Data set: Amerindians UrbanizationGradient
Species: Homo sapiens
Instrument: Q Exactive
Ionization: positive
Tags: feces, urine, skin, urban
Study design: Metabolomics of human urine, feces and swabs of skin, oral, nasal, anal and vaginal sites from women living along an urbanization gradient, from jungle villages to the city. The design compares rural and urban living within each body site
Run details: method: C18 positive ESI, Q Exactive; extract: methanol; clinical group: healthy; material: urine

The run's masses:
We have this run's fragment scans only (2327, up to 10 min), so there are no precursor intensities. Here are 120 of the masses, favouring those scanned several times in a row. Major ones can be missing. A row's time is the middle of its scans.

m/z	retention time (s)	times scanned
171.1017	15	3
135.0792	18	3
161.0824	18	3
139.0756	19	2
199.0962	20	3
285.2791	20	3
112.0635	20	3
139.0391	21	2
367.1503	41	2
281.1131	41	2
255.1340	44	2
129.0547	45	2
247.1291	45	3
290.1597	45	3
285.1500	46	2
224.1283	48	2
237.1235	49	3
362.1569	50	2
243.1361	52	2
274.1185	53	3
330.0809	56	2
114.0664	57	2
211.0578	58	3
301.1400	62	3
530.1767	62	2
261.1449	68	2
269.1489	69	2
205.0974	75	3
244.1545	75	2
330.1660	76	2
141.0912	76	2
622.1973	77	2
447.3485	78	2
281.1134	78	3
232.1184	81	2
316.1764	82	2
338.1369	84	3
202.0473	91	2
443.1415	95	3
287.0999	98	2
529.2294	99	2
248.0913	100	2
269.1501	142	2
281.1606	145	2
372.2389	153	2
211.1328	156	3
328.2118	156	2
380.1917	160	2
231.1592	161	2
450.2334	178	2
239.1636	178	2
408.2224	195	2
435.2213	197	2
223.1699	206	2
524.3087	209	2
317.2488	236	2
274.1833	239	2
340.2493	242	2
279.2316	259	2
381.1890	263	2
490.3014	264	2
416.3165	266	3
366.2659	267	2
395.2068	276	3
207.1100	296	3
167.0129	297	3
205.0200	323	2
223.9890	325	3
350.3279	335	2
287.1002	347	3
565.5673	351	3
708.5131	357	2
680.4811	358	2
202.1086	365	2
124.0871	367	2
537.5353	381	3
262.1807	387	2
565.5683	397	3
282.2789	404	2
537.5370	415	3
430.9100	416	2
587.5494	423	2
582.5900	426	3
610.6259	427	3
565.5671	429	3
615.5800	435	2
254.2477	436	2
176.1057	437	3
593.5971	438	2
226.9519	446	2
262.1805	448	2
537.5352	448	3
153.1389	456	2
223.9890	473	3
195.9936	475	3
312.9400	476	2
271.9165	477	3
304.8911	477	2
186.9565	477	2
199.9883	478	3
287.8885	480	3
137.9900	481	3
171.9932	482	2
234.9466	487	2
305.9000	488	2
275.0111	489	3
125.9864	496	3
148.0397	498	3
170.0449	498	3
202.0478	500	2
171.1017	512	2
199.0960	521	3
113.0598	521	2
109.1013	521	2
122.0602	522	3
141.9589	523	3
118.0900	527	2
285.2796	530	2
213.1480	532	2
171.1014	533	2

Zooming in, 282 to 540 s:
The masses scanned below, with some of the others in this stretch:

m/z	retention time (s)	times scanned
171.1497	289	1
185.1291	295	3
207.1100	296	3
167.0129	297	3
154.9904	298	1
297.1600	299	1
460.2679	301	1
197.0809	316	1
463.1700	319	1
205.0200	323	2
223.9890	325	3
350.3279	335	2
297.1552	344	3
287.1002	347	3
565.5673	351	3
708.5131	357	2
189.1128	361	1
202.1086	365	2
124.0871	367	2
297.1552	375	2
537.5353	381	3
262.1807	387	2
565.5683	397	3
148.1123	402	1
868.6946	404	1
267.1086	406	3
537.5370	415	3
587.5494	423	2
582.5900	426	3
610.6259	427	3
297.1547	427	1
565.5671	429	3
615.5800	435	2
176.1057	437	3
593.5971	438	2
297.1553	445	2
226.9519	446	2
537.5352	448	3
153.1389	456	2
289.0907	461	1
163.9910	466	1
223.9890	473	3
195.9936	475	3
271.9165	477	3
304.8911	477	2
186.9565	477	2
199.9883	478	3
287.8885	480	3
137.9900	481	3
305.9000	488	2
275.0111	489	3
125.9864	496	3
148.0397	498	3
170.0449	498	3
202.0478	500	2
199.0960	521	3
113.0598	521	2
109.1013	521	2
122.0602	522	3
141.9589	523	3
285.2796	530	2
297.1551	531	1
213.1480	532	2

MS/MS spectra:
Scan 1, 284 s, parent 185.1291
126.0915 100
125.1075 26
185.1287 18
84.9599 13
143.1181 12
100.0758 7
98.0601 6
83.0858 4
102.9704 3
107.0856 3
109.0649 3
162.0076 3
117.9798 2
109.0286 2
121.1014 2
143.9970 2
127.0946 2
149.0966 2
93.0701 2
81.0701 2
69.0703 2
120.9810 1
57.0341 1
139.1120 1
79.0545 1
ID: Likely formula C9H16N2O2 ([M+H]+, ion C9H17N2O2+). (p = 0.79).
Peak formulas, by exact mass: 185.1287 C9H17N2O2+ precursor; 143.1181 C7H15N2O+ (loss of C2H2O); 126.0915 C7H12NO+ (loss of C2H5NO); 125.1075 C7H13N2+ (loss of C2H4O2); 100.0758 C5H10NO+ (loss of C4H7NO); 98.0601 C5H8NO+ (loss of C4H9NO)
Chance of each structure for C9H16N2O2 [M+H]+: N-[3-(2-oxopyrrolidin-1-yl)propyl]acetamide, CC(=O)NCCCN1CCCC1=O, p=0.35; other, p=0.65

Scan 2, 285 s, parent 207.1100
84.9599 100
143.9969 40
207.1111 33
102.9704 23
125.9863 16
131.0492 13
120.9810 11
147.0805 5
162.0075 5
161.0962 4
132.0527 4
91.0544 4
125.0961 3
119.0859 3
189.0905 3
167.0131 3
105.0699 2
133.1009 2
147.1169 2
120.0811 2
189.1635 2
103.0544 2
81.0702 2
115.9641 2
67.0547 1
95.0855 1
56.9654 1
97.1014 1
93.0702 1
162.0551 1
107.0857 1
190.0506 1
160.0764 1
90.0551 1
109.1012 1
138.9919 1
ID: Best ion formula, uncertain: C9H16N2NaO2+. Another ion of the same compound would help confirm this. Much of the strong signal is not assigned to this ion.

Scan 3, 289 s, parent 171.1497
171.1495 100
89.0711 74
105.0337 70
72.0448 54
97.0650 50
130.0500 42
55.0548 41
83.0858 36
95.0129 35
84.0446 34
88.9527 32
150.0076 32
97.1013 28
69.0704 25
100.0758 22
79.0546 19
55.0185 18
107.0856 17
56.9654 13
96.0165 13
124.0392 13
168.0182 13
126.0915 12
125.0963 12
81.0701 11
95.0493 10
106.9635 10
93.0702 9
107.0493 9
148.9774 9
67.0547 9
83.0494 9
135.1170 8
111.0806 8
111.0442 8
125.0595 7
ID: Likely formula C9H18N2O ([M+H]+, ion C9H19N2O+). This scan alone may not settle the call. (p = 0.87).
Peak formulas, by exact mass: 171.1495 C9H19N2O+ precursor; 126.0915 C7H12NO+ (loss of C2H7N); 125.0963 C8H13O+ (loss of CH6N2); 111.0806 C7H11O+ (loss of C2H8N2); 107.0856 C8H11+; 100.0758 C5H10NO+ (loss of C4H9N); 97.1013 C7H13+ (loss of C2H6N2O); 97.0650 C6H9O+ (loss of C3H10N2); 93.0702 C7H9+; 89.0711 C3H9N2O+ (loss of C6H10); 84.0446 C4H6NO+ (loss of C5H13N); 83.0858 C6H11+ (loss of C3H8N2O); 83.0494 C5H7O+ (loss of C4H12N2); 81.0701 C6H9+ (loss of C3H10N2O); 79.0546 C6H7+; 72.0448 C3H6NO+ (loss of C6H13N); 69.0704 C5H9+; 67.0547 C5H7+; 55.0548 C4H7+; 55.0185 C3H3O+

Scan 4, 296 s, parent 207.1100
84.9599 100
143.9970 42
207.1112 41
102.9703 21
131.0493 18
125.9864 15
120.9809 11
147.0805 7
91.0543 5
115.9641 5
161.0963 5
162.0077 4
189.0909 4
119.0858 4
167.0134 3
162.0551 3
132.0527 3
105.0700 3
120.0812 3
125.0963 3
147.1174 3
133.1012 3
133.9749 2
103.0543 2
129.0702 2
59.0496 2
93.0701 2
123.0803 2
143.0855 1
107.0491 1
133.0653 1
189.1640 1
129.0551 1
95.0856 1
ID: Best ion formula, uncertain: C9H16N2NaO2+. Another ion of the same compound would help confirm this. Much of the strong signal is not assigned to this ion.

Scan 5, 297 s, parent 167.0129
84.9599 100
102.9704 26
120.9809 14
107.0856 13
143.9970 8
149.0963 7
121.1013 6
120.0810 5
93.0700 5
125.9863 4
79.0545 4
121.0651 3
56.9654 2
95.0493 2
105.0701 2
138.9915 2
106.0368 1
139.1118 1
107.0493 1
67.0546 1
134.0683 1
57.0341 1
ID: Reads as inorganic or metal-containing ion. (p = 0.80)

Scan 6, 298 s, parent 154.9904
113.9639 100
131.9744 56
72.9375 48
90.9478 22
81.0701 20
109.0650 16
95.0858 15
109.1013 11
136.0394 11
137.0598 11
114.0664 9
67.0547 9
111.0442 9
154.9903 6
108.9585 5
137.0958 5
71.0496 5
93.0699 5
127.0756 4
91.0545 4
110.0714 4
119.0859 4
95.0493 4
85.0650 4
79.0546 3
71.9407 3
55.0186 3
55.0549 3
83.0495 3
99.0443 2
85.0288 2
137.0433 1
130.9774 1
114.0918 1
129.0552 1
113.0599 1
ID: Reads as inorganic or metal-containing ion. (p = 0.80)

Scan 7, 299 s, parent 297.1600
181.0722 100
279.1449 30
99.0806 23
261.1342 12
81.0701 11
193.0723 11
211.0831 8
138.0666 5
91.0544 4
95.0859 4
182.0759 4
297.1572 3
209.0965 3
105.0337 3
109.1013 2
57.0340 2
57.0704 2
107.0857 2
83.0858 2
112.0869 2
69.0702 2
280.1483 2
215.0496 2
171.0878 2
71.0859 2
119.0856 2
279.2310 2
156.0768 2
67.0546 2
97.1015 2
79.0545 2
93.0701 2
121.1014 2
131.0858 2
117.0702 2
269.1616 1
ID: Best ion formula, uncertain: C18H21N2O2+. Much of the strong signal is not assigned to this ion.

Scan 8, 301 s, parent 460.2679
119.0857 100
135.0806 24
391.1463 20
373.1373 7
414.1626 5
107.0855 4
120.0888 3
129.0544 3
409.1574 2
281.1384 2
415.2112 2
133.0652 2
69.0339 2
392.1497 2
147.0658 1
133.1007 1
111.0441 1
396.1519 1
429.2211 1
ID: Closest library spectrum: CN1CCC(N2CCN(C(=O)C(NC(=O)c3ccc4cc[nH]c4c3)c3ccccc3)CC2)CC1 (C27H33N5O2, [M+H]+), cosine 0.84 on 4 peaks; too weak to name it. Low-mass fragments fit 119.0857 C9H11+.

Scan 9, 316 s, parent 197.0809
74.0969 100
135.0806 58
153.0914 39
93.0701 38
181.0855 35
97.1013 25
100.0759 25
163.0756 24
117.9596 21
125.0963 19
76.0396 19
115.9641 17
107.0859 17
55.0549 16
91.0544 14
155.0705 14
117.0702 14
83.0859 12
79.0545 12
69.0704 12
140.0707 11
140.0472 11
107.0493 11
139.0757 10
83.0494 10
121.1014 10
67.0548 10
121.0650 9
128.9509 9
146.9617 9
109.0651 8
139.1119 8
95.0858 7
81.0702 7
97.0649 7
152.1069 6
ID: Likely formula C10H12O4 ([M+H]+, ion C10H13O4+). (p = 0.86).
Peak formulas, by exact mass: 155.0705 C8H11O3+ (loss of C2H2O); 153.0914 C9H13O2+ (loss of CO2); 140.0472 C7H8O3+•; 139.0757 C8H11O2+ (loss of C2H2O2); 135.0806 C9H11O+ (loss of CH2O3); 125.0963 C8H13O+ (loss of C2O3); 121.0650 C8H9O+ (loss of C2H4O3); 117.0702 C9H9+ (loss of CH4O4); 109.0651 C7H9O+ (loss of C3H4O3); 107.0859 C8H11+ (loss of C2H2O4); 107.0493 C7H7O+ (loss of C3H6O3); 97.1013 C7H13+ (loss of C3O4); 97.0649 C6H9O+; 95.0858 C7H11+; 93.0701 C7H9+; 91.0544 C7H7+; 83.0859 C6H11+; 83.0494 C5H7O+; 81.0702 C6H9+; 79.0545 C6H7+; 69.0704 C5H9+; 67.0548 C5H7+; 55.0549 C4H7+
Chance of each structure for C10H12O4 [M+H]+: 3',5'-Dimethoxy-4'-hydroxyacetophenone, COc1cc(C(C)=O)cc(OC)c1O, p=0.17; Cantharidin, CC12C(=O)OC(=O)C1(C)C1CCC2O1, p=0.03; other, p=0.80

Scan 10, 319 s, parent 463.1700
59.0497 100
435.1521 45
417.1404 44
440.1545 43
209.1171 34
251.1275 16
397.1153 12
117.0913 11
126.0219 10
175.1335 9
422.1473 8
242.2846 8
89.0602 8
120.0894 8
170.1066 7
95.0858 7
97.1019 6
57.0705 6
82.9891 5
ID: Low-mass fragments fit 117.0913 C6H13O2+, 97.1019 C7H13+, 95.0858 C7H11+, 89.0602 C4H9O2+, 59.0497 C3H7O+, 57.0705 C4H9+.

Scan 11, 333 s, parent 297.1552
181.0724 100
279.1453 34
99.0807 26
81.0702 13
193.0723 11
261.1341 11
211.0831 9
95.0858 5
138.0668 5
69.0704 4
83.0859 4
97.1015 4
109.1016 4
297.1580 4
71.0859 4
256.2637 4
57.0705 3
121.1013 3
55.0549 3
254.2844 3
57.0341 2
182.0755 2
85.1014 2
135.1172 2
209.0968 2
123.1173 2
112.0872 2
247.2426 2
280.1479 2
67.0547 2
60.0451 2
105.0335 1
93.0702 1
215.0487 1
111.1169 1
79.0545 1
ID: Likely formula C13H20N4O4 ([M+H]+, ion C13H21N4O4+). (p = 0.80). Class: Imidazopyrimidines.
Peak formulas, by exact mass: 297.1580 C13H21N4O4+ precursor; 279.1453 C13H19N4O3+ (loss of H2O); 261.1341 C13H17N4O2+ (loss of 2 H2O); 211.0831 C8H11N4O3+ (loss of C5H10O); 193.0723 C8H9N4O2+; 181.0724 C7H9N4O2+; 138.0668 C6H8N3O+; 99.0807 C6H11O+; 95.0858 C7H11+; 83.0859 C6H11+; 81.0702 C6H9+; 69.0704 C5H9+
Chance of each structure for C13H20N4O4 [M+H]+: 1-(5,6-dihydroxyhexyl)-3,7-dimethylpurine-2,6-dione, Cn1cnc2c1c(=O)n(CCCCC(O)CO)c(=O)n2C, p=0.14; 1-(4,5-dihydroxyhexyl)-3,7-dimethylpurine-2,6-dione, CC(O)C(O)CCCn1c(=O)c2c(ncn2C)n(C)c1=O, p=0.05; other, p=0.81

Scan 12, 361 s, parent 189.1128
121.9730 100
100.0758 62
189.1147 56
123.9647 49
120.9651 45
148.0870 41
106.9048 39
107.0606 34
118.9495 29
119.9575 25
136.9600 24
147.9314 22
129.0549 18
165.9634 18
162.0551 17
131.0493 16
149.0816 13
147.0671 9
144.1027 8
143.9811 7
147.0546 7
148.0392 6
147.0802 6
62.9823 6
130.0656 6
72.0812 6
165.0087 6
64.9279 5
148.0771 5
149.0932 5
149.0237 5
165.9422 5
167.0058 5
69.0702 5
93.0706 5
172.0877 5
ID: Best ion formula, uncertain: C10H13N4+. This spectrum alone may not be enough to confirm it. Much of the strong signal is not assigned to this ion.

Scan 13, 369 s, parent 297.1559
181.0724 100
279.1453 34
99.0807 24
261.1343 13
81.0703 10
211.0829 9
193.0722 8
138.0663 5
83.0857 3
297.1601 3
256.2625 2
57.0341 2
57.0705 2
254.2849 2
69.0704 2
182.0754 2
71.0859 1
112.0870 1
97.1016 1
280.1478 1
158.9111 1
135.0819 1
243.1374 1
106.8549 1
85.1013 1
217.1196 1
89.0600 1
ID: Likely formula C13H20N4O4 ([M+H]+, ion C13H21N4O4+). (p = 0.79). Class: Imidazopyrimidines.
Peak formulas, by exact mass: 279.1453 C13H19N4O3+ (loss of H2O); 261.1343 C13H17N4O2+ (loss of 2 H2O); 211.0829 C8H11N4O3+ (loss of C5H10O); 193.0722 C8H9N4O2+; 181.0724 C7H9N4O2+; 138.0663 C6H8N3O+; 99.0807 C6H11O+; 81.0703 C6H9+
Chance of each structure for C13H20N4O4 [M+H]+: 1-(5,6-dihydroxyhexyl)-3,7-dimethylpurine-2,6-dione, Cn1cnc2c1c(=O)n(CCCCC(O)CO)c(=O)n2C, p=0.14; 1-(4,5-dihydroxyhexyl)-3,7-dimethylpurine-2,6-dione, CC(O)C(O)CCCn1c(=O)c2c(ncn2C)n(C)c1=O, p=0.05; other, p=0.81

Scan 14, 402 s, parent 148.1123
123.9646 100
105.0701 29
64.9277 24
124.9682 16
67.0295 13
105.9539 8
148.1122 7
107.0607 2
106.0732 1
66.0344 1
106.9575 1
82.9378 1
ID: Ion formula C10H14N+; adduct and structure open. This scan alone may not settle the call. Much of the strong signal is not assigned to this ion.

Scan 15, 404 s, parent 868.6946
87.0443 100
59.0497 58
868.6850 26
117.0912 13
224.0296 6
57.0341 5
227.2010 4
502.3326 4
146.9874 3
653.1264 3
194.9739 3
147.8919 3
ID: Low-mass fragments fit 117.0912 C6H13O2+, 87.0443 C4H7O2+, 59.0497 C3H7O+.

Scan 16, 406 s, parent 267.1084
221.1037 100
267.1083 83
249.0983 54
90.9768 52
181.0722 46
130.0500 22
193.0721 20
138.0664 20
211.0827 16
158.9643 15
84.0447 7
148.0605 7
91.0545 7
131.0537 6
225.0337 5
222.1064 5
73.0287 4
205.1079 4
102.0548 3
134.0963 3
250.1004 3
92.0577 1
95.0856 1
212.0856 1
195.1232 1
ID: [M+H]+ of C11H14N4O4; best candidate, uncertain: 1-(3-carboxypropyl)-3,7-dimethylxanthine, Cn1cnc2c1c(=O)n(CCCC(=O)O)c(=O)n2C. (p = 0.56). Class: Imidazopyrimidines.
Peak formulas, by exact mass: 267.1083 C11H15N4O4+ precursor; 249.0983 C11H13N4O3+ (loss of H2O); 221.1037 C10H13N4O2+ (loss of CH2O2); 211.0827 C8H11N4O3+ (loss of C3H4O); 193.0721 C8H9N4O2+ (loss of C3H6O2); 181.0722 C7H9N4O2+ (loss of C4H6O2); 148.0605 C5H10NO4+; 138.0664 C6H8N3O+; 130.0500 C5H8NO3+; 91.0545 C7H7+; 84.0447 C4H6NO+
Chance of each structure for C11H14N4O4 [M+H]+: 1-(3-carboxypropyl)-3,7-dimethylxanthine, Cn1cnc2c1c(=O)n(CCCC(=O)O)c(=O)n2C, p=0.56; other, p=0.44

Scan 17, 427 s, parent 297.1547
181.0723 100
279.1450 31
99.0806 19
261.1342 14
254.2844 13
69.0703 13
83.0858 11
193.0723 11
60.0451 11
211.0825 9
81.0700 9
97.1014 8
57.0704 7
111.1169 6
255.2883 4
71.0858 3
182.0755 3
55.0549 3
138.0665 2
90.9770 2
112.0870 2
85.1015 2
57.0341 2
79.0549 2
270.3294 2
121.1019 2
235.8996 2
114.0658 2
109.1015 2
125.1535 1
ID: Likely formula C13H20N4O4 ([M+H]+, ion C13H21N4O4+). (p = 0.78).
Peak formulas, by exact mass: 279.1450 C13H19N4O3+ (loss of H2O); 261.1342 C13H17N4O2+ (loss of 2 H2O); 211.0825 C8H11N4O3+ (loss of C5H10O); 193.0723 C8H9N4O2+; 181.0723 C7H9N4O2+; 111.1169 C8H15+; 99.0806 C6H11O+; 97.1014 C7H13+; 83.0858 C6H11+; 81.0700 C6H9+; 69.0703 C5H9+; 60.0451 C2H6NO+; 57.0704 C4H9+
Chance of each structure for C13H20N4O4 [M+H]+: 1-(5,6-dihydroxyhexyl)-3,7-dimethylpurine-2,6-dione, Cn1cnc2c1c(=O)n(CCCCC(O)CO)c(=O)n2C, p=0.14; 1-(4,5-dihydroxyhexyl)-3,7-dimethylpurine-2,6-dione, CC(O)C(O)CCCn1c(=O)c2c(ncn2C)n(C)c1=O, p=0.05; other, p=0.81

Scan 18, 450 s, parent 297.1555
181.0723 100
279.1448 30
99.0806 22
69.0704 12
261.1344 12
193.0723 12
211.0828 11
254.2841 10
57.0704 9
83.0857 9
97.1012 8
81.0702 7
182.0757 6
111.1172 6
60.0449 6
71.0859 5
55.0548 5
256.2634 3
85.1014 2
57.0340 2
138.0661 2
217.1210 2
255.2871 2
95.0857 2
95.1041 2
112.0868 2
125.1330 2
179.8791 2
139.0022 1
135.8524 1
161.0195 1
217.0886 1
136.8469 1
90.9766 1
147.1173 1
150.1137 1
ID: Likely formula C13H20N4O4 ([M+H]+, ion C13H21N4O4+). (p = 0.77).
Peak formulas, by exact mass: 279.1448 C13H19N4O3+ (loss of H2O); 261.1344 C13H17N4O2+ (loss of 2 H2O); 211.0828 C8H11N4O3+ (loss of C5H10O); 193.0723 C8H9N4O2+; 181.0723 C7H9N4O2+; 111.1172 C8H15+; 99.0806 C6H11O+; 97.1012 C7H13+; 83.0857 C6H11+; 81.0702 C6H9+; 71.0859 C5H11+; 69.0704 C5H9+; 60.0449 C2H6NO+; 57.0704 C4H9+; 55.0548 C4H7+
Chance of each structure for C13H20N4O4 [M+H]+: 1-(5,6-dihydroxyhexyl)-3,7-dimethylpurine-2,6-dione, Cn1cnc2c1c(=O)n(CCCCC(O)CO)c(=O)n2C, p=0.14; 1-(4,5-dihydroxyhexyl)-3,7-dimethylpurine-2,6-dione, CC(O)C(O)CCCn1c(=O)c2c(ncn2C)n(C)c1=O, p=0.05; other, p=0.81

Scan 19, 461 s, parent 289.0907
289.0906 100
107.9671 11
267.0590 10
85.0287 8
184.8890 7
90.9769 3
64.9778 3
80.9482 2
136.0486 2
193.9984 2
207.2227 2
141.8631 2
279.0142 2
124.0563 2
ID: Best ion formula, uncertain: C11H14N4NaO4+. Another ion of the same compound would help confirm this.

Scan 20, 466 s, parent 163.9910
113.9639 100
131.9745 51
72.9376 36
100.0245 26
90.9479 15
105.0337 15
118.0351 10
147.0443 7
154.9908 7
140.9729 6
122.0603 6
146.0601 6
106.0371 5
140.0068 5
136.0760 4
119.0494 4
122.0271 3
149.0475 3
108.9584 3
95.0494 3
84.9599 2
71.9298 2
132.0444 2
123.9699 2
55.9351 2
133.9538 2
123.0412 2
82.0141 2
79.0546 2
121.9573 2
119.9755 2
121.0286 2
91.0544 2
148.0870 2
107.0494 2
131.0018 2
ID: Reads as inorganic or metal-containing ion. (p = 0.80)

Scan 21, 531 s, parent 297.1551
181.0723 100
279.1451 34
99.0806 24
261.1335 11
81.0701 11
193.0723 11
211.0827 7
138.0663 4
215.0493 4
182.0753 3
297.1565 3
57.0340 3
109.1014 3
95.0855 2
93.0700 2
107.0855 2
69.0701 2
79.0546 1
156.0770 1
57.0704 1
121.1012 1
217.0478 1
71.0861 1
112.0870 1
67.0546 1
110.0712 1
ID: Likely formula C13H20N4O4 ([M+H]+, ion C13H21N4O4+). (p = 0.80). Class: Imidazopyrimidines.
Peak formulas, by exact mass: 297.1565 C13H21N4O4+ precursor; 279.1451 C13H19N4O3+ (loss of H2O); 261.1335 C13H17N4O2+ (loss of 2 H2O); 211.0827 C8H11N4O3+ (loss of C5H10O); 193.0723 C8H9N4O2+; 181.0723 C7H9N4O2+; 138.0663 C6H8N3O+; 99.0806 C6H11O+; 81.0701 C6H9+
Chance of each structure for C13H20N4O4 [M+H]+: 1-(5,6-dihydroxyhexyl)-3,7-dimethylpurine-2,6-dione, Cn1cnc2c1c(=O)n(CCCCC(O)CO)c(=O)n2C, p=0.14; 1-(4,5-dihydroxyhexyl)-3,7-dimethylpurine-2,6-dione, CC(O)C(O)CCCn1c(=O)c2c(ncn2C)n(C)c1=O, p=0.05; other, p=0.81

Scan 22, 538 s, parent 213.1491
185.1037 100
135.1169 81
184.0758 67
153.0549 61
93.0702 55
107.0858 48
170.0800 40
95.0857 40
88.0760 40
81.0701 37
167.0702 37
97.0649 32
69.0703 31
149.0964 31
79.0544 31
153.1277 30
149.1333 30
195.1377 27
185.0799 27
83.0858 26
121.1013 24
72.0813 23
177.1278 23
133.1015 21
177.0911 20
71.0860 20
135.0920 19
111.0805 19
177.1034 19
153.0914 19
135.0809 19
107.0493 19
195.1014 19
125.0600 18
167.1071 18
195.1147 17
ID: Mass differences fit H2O to 195.1377, 2 H2O to 177.1278, C2H4O2 to 153.1277, CH2O2 + H2O to 149.1333. Low-mass fragments fit 153.1277 C10H17O+, 149.1333 C11H17+, 135.1169 C10H15+, 125.0600 C7H9O2+, 121.1013 C9H13+, 107.0858 C8H11+, 95.0857 C7H11+, 93.0702 C7H9+, 83.0858 C6H11+, 81.0701 C6H9+, 79.0544 C6H7+, 71.0860 C5H11+, 69.0703 C5H9+.

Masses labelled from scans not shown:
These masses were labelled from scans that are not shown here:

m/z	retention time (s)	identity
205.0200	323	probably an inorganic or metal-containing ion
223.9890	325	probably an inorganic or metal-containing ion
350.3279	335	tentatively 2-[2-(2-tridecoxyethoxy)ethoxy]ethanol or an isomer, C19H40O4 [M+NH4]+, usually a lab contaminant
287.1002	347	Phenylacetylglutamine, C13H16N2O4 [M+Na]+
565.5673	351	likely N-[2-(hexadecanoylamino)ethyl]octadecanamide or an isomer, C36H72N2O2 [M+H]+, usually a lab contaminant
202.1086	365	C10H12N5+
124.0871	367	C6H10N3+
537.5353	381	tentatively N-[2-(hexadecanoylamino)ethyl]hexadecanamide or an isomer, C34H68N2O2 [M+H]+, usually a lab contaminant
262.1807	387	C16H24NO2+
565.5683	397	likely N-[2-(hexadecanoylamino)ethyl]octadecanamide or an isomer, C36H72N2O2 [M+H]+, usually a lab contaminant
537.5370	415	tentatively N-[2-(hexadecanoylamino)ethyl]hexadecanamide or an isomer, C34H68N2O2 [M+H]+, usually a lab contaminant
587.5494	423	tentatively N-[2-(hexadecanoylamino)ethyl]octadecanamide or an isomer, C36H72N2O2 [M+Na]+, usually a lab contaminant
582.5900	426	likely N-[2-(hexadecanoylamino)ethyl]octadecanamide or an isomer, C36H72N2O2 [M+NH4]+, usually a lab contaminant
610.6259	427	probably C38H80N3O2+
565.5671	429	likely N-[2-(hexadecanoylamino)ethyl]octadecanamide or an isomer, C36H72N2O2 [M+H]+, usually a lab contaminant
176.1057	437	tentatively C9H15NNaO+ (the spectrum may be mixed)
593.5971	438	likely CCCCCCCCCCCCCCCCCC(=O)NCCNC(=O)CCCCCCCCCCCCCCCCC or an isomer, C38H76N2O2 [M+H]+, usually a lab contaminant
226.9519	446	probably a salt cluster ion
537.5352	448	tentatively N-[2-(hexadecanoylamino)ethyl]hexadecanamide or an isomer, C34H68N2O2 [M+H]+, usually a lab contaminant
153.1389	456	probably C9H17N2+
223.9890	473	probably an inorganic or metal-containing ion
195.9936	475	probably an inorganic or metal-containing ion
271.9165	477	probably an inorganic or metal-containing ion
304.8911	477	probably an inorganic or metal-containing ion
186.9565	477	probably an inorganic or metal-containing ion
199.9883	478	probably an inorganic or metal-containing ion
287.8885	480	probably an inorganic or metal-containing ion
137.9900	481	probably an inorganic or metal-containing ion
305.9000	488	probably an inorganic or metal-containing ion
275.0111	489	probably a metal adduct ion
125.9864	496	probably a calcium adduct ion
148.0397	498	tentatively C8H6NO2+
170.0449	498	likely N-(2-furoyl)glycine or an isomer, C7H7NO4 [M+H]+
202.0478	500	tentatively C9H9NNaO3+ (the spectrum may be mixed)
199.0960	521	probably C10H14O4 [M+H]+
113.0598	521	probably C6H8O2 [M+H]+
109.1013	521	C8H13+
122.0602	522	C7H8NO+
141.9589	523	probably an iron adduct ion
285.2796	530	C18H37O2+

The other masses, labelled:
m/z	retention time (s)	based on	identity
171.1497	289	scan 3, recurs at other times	probably C9H18N2O [M+H]+ (perhaps background, or a peak's tail)
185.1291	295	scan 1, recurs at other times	probably C9H16N2O2 [M+H]+ (perhaps background, or a peak's tail)
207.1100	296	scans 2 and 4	tentatively C9H16N2NaO2+ (the spectrum may be mixed)
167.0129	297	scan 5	probably an inorganic or metal-containing ion
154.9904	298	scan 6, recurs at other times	probably an inorganic or metal-containing ion (perhaps background, or a peak's tail)
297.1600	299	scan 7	tentatively C18H21N2O2+ (the spectrum may be mixed)
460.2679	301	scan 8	unknown
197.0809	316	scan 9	probably C10H12O4 [M+H]+
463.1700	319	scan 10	unknown
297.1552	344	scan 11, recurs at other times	probably C13H20N4O4 [M+H]+ (perhaps background, or a peak's tail)
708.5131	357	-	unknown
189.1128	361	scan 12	tentatively C10H13N4+ (the spectrum may be mixed)
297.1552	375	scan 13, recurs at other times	probably C13H20N4O4 [M+H]+ (perhaps background, or a peak's tail)
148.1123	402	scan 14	probably C10H14N+ (the spectrum may be mixed)
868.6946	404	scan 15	unknown
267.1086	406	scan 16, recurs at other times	tentatively 1-(3-carboxypropyl)-3,7-dimethylxanthine, C11H14N4O4 [M+H]+ (perhaps background, or a peak's tail)
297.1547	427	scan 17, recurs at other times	probably C13H20N4O4 [M+H]+ (perhaps background, or a peak's tail)
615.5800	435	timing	probably [M+Na]+ of the molecule that gives 593.5971 (C38H76N2O2), usually a lab contaminant
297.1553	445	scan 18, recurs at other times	probably C13H20N4O4 [M+H]+ (perhaps background, or a peak's tail)
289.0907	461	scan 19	tentatively C11H14N4NaO4+
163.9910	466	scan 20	probably an inorganic or metal-containing ion
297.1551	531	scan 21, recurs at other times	probably C13H20N4O4 [M+H]+ (perhaps background, or a peak's tail)
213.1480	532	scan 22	unknown

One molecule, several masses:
- At 438 s, 2 masses probably come from one molecule, likely CCCCCCCCCCCCCCCCCC(=O)NCCNC(=O)CCCCCCCCCCCCCCCCC or an isomer (C38H76N2O2), usually a lab contaminant: 593.5971 [M+H]+ and 615.5800 [M+Na]+.